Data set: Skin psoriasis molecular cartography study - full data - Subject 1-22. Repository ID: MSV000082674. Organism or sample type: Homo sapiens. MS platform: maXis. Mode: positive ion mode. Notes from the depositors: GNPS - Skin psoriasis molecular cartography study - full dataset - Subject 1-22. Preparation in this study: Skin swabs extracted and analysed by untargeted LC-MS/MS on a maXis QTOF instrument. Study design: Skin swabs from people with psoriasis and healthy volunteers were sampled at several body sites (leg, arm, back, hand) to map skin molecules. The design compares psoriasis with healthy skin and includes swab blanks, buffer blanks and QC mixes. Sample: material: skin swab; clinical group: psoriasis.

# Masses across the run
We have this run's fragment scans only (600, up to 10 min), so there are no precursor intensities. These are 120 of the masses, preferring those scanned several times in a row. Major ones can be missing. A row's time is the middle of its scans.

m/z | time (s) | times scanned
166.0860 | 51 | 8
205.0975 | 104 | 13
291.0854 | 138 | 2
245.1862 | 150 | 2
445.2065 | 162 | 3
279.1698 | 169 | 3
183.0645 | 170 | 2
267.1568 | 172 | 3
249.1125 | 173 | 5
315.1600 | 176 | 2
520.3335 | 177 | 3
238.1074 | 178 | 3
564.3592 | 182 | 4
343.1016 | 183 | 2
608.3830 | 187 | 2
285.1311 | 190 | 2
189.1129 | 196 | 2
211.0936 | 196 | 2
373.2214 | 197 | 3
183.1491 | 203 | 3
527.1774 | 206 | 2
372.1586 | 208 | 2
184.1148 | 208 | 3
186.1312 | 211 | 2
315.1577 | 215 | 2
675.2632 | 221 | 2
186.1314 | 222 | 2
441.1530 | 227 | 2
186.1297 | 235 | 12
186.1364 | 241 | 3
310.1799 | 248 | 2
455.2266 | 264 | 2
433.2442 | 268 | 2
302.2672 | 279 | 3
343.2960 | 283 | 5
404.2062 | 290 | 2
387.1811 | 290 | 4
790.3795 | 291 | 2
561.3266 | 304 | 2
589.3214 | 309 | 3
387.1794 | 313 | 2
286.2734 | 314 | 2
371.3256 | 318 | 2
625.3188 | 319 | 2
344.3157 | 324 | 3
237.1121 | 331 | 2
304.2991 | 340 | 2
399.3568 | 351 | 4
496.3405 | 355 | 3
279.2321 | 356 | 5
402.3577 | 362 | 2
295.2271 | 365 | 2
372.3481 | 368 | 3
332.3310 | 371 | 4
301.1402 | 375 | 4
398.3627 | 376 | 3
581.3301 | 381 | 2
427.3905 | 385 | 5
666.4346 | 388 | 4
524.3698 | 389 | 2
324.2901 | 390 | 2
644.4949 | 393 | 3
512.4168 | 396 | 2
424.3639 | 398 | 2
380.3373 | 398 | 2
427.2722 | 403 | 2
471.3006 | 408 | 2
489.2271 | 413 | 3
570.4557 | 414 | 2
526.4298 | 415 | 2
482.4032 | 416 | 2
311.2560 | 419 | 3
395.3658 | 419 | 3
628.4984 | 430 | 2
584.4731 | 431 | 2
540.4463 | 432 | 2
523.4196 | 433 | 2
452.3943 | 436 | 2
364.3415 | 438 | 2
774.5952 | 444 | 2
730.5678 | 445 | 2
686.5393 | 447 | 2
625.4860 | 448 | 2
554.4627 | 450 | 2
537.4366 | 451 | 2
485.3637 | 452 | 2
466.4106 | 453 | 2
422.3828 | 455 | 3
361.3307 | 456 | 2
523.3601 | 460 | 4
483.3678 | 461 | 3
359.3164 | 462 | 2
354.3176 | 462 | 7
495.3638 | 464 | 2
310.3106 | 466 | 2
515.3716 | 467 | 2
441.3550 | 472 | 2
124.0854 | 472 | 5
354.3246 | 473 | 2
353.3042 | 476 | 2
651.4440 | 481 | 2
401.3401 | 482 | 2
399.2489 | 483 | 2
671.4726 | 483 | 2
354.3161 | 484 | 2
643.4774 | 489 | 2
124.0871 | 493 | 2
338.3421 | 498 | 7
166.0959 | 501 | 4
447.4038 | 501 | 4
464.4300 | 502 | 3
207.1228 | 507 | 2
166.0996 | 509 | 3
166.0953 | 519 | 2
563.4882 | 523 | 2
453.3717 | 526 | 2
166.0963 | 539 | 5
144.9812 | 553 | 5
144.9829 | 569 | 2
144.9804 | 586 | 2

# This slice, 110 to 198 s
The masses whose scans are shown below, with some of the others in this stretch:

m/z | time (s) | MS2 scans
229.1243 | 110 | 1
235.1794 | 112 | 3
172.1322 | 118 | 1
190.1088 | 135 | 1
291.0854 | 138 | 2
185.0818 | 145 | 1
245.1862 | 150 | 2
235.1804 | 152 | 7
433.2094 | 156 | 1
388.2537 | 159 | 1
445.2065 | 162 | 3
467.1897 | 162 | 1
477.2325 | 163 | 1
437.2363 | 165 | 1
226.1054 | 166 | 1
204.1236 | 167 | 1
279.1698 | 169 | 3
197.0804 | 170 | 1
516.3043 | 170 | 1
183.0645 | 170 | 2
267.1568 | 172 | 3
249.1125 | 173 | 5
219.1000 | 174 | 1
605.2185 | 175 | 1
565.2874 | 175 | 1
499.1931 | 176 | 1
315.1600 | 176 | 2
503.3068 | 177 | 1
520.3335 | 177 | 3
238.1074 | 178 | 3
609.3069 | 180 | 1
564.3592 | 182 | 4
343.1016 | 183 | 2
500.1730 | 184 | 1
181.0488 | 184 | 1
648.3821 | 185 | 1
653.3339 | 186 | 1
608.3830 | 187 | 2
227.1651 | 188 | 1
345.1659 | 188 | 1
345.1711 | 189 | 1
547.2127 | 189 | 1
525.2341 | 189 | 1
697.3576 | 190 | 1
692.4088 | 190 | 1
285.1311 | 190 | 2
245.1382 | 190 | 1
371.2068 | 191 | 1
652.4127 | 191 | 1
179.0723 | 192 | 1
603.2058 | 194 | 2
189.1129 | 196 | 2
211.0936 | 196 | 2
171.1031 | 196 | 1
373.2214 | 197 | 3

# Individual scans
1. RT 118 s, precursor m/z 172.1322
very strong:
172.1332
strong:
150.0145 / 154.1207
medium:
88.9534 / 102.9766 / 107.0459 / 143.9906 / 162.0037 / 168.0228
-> Tentative composition C9H18NO2+.

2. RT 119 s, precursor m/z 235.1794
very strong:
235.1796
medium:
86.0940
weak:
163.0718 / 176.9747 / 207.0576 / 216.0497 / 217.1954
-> Tentative composition C14H23N2O+.

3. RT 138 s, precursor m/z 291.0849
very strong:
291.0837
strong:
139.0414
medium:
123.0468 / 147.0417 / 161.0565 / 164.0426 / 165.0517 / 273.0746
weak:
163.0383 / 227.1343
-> Ion formula C15H15O6+; adduct and structure open.

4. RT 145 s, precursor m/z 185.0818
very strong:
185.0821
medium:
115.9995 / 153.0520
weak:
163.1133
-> Ion formula C9H13O4+; adduct and structure open. A better scan would help confirm this.

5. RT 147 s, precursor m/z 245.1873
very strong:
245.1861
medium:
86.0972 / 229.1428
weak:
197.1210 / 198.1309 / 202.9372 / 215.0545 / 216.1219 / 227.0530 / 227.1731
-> Tentative composition C12H25N2O3+. A better scan would help confirm this.

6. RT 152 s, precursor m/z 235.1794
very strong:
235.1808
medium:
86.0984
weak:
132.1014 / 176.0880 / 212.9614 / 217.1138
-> Ion formula C14H23N2O+; adduct and structure open. A better scan would help confirm this.

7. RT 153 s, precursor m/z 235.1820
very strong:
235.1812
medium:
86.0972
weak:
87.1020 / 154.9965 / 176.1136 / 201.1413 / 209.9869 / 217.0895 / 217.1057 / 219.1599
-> Ion C14H23N2O+, likely [M+H]+ of C14H22N2O; structure open. A better scan would help confirm this. (p = 0.91).
Fragment ions: 86.0972 = C5H12N+; 219.1599 = C14H21NO+•; 235.1812 = C14H23N2O+ (precursor)

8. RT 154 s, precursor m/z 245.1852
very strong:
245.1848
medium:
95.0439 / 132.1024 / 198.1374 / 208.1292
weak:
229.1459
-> Ion C12H25N2O3+, likely [M+H]+ of C12H24N2O3; structure open. A better scan would help confirm this. (p = 0.89).
Fragment ions: 132.1024 = C6H14NO2+; 245.1848 = C12H25N2O3+ (precursor)
Possible structures for C12H24N2O3 [M+H]+ (probability): Leucylleucine, CC(C)CC(N)C(=O)NC(CC(C)C)C(=O)O 19%; H-Leu-Ile-OH, CCC(C)C(NC(=O)C(N)CC(C)C)C(=O)O 3%; something else 78%

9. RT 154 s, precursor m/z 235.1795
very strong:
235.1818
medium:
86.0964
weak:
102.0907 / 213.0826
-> Ion C14H23N2O+, likely [M+H]+ of C14H22N2O; structure open. (p = 0.80).
Fragment ions: 86.0964 = C5H12N+; 102.0907 = C5H12NO+; 235.1818 = C14H23N2O+ (precursor)

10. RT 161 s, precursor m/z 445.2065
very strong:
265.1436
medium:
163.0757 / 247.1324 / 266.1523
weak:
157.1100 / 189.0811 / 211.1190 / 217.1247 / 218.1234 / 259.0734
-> Ion C21H33O10+, likely [M+H]+ of C21H32O10; structure open. A better scan would help confirm this. (p = 0.75).
Fragment ions: 163.0757 = C10H11O2+; 211.1190 = C8H19O6+; 247.1324 = C15H19O3+; 265.1436 = C15H21O4+; 266.1523 = C15H22O4+•

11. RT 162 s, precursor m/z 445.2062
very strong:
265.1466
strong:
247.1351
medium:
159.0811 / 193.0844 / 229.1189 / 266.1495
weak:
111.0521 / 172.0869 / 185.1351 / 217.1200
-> Ion formula C21H33O10+; adduct and structure open. A better scan would help confirm this. Some main peaks are unassigned, so the spectrum may be mixed.

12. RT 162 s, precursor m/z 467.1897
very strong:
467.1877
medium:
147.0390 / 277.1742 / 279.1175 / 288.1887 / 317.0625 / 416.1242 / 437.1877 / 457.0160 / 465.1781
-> Comes out with scan 10, and the two masses fit one molecule, C21H32O10, as [M+H]+ there and [M+Na]+ here. So this ion is probably C21H32NaO10+.

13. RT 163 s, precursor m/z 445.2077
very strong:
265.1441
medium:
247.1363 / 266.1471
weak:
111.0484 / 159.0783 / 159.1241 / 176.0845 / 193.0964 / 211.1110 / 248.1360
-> Tentatively dihydrophaseic acid 4-O-glucoside, CC(C=CC1(O)C2(C)COC1(C)CC(OC1OC(CO)C(O)C(O)C1O)C2)=CC(=O)O or a related isomer (C21H32O10, [M+H]+). (p = 0.58). Likely class: Prenol lipids.
Fragment ions: 211.1110 = C15H15O+; 265.1441 = C15H21O4+
Possible structures for C21H32O10 [M+H]+ (probability): dihydrophaseic acid 4-O-glucoside, CC(C=CC1(O)C2(C)COC1(C)CC(OC1OC(CO)C(O)C(O)C1O)C2)=CC(=O)O 43%; something else 57%

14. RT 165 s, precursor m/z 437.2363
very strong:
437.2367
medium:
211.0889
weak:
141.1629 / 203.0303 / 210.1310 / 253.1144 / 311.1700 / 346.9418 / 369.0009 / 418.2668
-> Ion formula C18H38NaO10+; adduct and structure open. Another ion of the same compound would help confirm this.

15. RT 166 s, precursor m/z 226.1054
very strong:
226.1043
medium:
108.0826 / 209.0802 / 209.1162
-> Tentative composition C9H17NNaO4+. Another ion of the same compound would help confirm this.

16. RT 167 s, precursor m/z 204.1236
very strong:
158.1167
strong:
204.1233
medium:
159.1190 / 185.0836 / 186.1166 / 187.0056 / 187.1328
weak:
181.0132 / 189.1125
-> Ion formula C9H18NO4+; adduct and structure open. A better scan would help confirm this. (p = 0.91).
Fragment ions: 158.1167 = C8H16NO2+ (loss of CH2O2); 204.1233 = C9H18NO4+ (precursor)

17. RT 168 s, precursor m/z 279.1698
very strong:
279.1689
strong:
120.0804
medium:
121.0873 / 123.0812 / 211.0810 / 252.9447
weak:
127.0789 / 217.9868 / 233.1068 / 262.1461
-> Ion C15H23N2O3+, likely [M+H]+ of C15H22N2O3; structure open. (p = 0.76). Likely class: Carboxylic acids and derivatives.
Fragment ions: 120.0804 = C8H10N+; 121.0873 = C8H11N+•; 123.0812 = C8H11O+; 279.1689 = C15H23N2O3+ (precursor)
Possible structures for C15H22N2O3 [M+H]+ (probability): H-Phe-Leu-OH, CC(C)CC(NC(=O)C(N)Cc1ccccc1)C(=O)O 12%; Phenylalanylisoleucine, CCC(C)C(NC(=O)C(N)Cc1ccccc1)C(=O)O 5%; something else 83%

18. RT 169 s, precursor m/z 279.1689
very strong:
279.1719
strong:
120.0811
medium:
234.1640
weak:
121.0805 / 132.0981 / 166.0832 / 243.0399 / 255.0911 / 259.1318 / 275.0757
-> Ion C15H23N2O3+, likely [M+H]+ of C15H22N2O3; structure open.

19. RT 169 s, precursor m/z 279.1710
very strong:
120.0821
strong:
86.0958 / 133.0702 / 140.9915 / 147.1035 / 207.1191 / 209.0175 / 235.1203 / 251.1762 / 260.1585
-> Precursor loses CO to 251.1762. Small ions: 86.0958 C5H12N+. Often a marker: 86.0958 (leucine or isoleucine immonium); isomers are possible. No confident formula. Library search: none.

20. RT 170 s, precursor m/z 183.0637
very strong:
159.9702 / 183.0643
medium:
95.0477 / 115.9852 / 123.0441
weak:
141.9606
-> Ion formula C9H11O4+; adduct and structure open. A better scan would help confirm this.

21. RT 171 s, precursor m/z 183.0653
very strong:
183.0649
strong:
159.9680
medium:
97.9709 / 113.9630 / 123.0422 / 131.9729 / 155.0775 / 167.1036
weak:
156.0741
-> Ion C9H11O4+, likely [M+H]+ of C9H10O4; structure open. Some main peaks are unassigned, so the spectrum may be mixed.

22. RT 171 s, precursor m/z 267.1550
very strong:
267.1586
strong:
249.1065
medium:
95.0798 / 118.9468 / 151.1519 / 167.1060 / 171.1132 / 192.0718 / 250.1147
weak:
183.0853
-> Tentative composition C13H24NaO4+. A better scan would help confirm this.

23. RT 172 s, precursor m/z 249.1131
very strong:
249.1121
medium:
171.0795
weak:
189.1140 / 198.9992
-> Ion formula C14H17O4+; adduct and structure open. A better scan would help confirm this.

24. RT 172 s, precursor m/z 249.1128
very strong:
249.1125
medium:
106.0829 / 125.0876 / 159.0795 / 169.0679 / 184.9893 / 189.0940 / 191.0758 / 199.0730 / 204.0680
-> Tentative composition C14H17O4+. A better scan would help confirm this.

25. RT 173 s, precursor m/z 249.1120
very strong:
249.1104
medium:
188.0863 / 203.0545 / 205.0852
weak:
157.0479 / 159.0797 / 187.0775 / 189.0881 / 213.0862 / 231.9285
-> Tentative composition C14H17O4+.

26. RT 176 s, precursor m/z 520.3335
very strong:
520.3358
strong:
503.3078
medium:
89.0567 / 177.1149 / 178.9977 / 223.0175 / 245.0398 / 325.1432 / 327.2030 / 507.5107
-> Tentative composition C22H50NO12+. A better scan would help confirm this.

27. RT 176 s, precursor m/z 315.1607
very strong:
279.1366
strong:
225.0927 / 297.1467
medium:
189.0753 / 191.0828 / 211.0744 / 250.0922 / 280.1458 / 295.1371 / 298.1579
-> Ion C19H23O4+, likely [M+H]+ of C19H22O4; structure open. A better scan would help confirm this. (p = 0.74).
Fragment ions: 211.0744 = C14H11O2+; 279.1366 = C19H19O2+ (loss of 2 H2O); 280.1458 = C19H20O2+•; 297.1467 = C19H21O3+ (loss of H2O); 298.1579 = C19H22O3+•

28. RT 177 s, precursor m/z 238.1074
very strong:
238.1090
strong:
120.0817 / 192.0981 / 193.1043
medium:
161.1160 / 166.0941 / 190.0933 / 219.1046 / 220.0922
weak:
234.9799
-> Ion formula C12H16NO4+; adduct and structure open. A better scan would help confirm this.

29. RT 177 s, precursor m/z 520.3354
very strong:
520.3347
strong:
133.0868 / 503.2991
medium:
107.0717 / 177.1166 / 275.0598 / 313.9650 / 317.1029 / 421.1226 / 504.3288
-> Tentative composition C22H50NO12+. A better scan would help confirm this.

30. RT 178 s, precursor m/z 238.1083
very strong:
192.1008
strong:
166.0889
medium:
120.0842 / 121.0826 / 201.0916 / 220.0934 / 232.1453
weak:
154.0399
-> Ion formula C12H16NO4+; adduct and structure open. A better scan would help confirm this.

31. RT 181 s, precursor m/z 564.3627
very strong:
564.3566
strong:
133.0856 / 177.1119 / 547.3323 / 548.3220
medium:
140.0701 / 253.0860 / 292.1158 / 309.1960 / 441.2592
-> Tentative composition C24H54NO13+. A better scan would help confirm this. (p = 0.90).
Fragment ions: 133.0856 = C6H13O3+; 177.1119 = C8H17O4+; 253.0860 = C16H13O3+; 292.1158 = C15H18NO5+; 547.3323 = C24H51O13+ (loss of NH3); 564.3566 = C24H54NO13+ (precursor)

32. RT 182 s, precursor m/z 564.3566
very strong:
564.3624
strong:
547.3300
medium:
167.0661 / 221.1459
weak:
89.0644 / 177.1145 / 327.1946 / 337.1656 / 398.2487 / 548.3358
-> Ion formula C24H54NO13+; adduct and structure open. A better scan would help confirm this.

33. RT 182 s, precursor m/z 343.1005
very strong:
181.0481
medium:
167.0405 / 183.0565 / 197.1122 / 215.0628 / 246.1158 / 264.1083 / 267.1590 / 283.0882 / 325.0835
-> Ion formula C15H19O9+; adduct and structure open. A better scan would help confirm this.

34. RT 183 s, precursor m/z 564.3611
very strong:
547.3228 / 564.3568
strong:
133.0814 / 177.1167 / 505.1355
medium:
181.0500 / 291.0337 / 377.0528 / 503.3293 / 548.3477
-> Ion formula C24H54NO13+; adduct and structure open. A better scan would help confirm this.

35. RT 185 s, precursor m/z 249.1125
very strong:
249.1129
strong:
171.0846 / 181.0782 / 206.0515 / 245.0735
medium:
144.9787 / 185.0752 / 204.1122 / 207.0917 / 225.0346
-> Tentative composition C14H17O4+. A better scan would help confirm this. Some main peaks are unassigned, so the spectrum may be mixed.

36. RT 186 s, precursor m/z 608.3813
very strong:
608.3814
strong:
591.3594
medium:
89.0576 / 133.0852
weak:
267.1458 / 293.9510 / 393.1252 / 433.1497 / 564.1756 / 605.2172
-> Ion formula C26H58NO14+; adduct and structure open. A better scan would help confirm this.

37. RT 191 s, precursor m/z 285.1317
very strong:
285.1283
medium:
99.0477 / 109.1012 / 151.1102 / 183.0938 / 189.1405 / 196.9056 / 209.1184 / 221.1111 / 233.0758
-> Tentative composition C12H22NaO6+. Another ion of the same compound would help confirm this.

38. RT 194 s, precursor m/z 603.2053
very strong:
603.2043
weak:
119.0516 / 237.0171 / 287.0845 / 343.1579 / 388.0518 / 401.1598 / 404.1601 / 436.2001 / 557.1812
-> Tentative composition C28H36NaO13+. A better scan would help confirm this. (p = 0.79).
Fragment ions: 343.1579 = C13H27O10+; 603.2043 = C28H36NaO13+ (precursor)

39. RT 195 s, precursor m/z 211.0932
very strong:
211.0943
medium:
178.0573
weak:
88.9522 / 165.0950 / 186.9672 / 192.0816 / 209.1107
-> Ion formula C9H16NaO4+; adduct and structure open. A better scan would help confirm this.

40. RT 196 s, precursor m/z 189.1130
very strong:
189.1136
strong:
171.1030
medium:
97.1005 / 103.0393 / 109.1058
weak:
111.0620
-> Precursor loses H2O to 171.1030. Small ions: 103.0393 C4H7O3+, 97.1005 C7H13+. No confident formula. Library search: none.

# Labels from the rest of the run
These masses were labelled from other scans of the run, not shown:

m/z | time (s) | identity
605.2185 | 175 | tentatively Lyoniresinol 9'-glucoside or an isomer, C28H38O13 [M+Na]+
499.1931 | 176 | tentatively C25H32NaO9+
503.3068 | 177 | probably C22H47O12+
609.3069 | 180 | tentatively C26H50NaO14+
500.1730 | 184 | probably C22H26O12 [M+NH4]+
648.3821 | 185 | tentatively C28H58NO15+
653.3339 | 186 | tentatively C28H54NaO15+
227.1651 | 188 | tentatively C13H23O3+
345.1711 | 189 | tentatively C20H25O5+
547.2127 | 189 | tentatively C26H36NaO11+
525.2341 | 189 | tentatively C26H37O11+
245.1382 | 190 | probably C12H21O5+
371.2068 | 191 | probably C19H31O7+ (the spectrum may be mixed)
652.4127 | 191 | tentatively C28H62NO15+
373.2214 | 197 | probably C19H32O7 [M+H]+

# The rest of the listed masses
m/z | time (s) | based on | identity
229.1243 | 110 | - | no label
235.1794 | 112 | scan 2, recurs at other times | tentatively C14H23N2O+ (perhaps background, or a peak's tail)
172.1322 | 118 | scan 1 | tentatively C9H18NO2+
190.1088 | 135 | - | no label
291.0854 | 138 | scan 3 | probably C15H15O6+
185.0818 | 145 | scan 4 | probably C9H13O4+
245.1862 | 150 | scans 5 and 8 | probably C12H24N2O3 [M+H]+
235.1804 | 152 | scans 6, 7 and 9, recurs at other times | probably C14H22N2O [M+H]+ (perhaps background, or a peak's tail)
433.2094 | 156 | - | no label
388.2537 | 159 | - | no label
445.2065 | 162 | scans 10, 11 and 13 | tentatively dihydrophaseic acid 4-O-glucoside or an isomer, C21H32O10 [M+H]+
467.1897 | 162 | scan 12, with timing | probably [M+Na]+ of the molecule that gives 445.2065 (tentatively dihydrophaseic acid 4-O-glucoside or an isomer)
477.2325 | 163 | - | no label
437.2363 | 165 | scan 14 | probably C18H38NaO10+
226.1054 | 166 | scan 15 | tentatively C9H17NNaO4+
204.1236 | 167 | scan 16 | probably C9H18NO4+
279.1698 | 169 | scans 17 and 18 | probably C15H22N2O3 [M+H]+
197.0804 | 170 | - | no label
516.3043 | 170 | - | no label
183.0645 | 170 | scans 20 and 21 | probably C9H10O4 [M+H]+ (the spectrum may be mixed)
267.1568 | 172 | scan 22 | tentatively C13H24NaO4+
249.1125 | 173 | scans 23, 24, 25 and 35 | probably C14H17O4+
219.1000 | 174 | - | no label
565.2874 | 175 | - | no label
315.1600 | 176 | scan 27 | probably C19H22O4 [M+H]+
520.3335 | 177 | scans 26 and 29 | tentatively C22H50NO12+
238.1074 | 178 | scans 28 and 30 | probably C12H16NO4+
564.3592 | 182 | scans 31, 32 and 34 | tentatively C24H54NO13+
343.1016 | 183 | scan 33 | probably C15H19O9+
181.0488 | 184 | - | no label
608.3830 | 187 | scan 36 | probably C26H58NO14+
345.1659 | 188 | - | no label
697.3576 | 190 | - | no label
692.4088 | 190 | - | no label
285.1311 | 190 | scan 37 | tentatively C12H22NaO6+
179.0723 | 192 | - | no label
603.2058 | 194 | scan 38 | tentatively C28H36NaO13+
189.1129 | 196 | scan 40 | no label
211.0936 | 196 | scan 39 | probably C9H16NaO4+
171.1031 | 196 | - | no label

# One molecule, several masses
- At 162 s, 2 masses probably come from one molecule, tentatively dihydrophaseic acid 4-O-glucoside or an isomer (C21H32O10): 445.2065 [M+H]+ and 467.1897 [M+Na]+.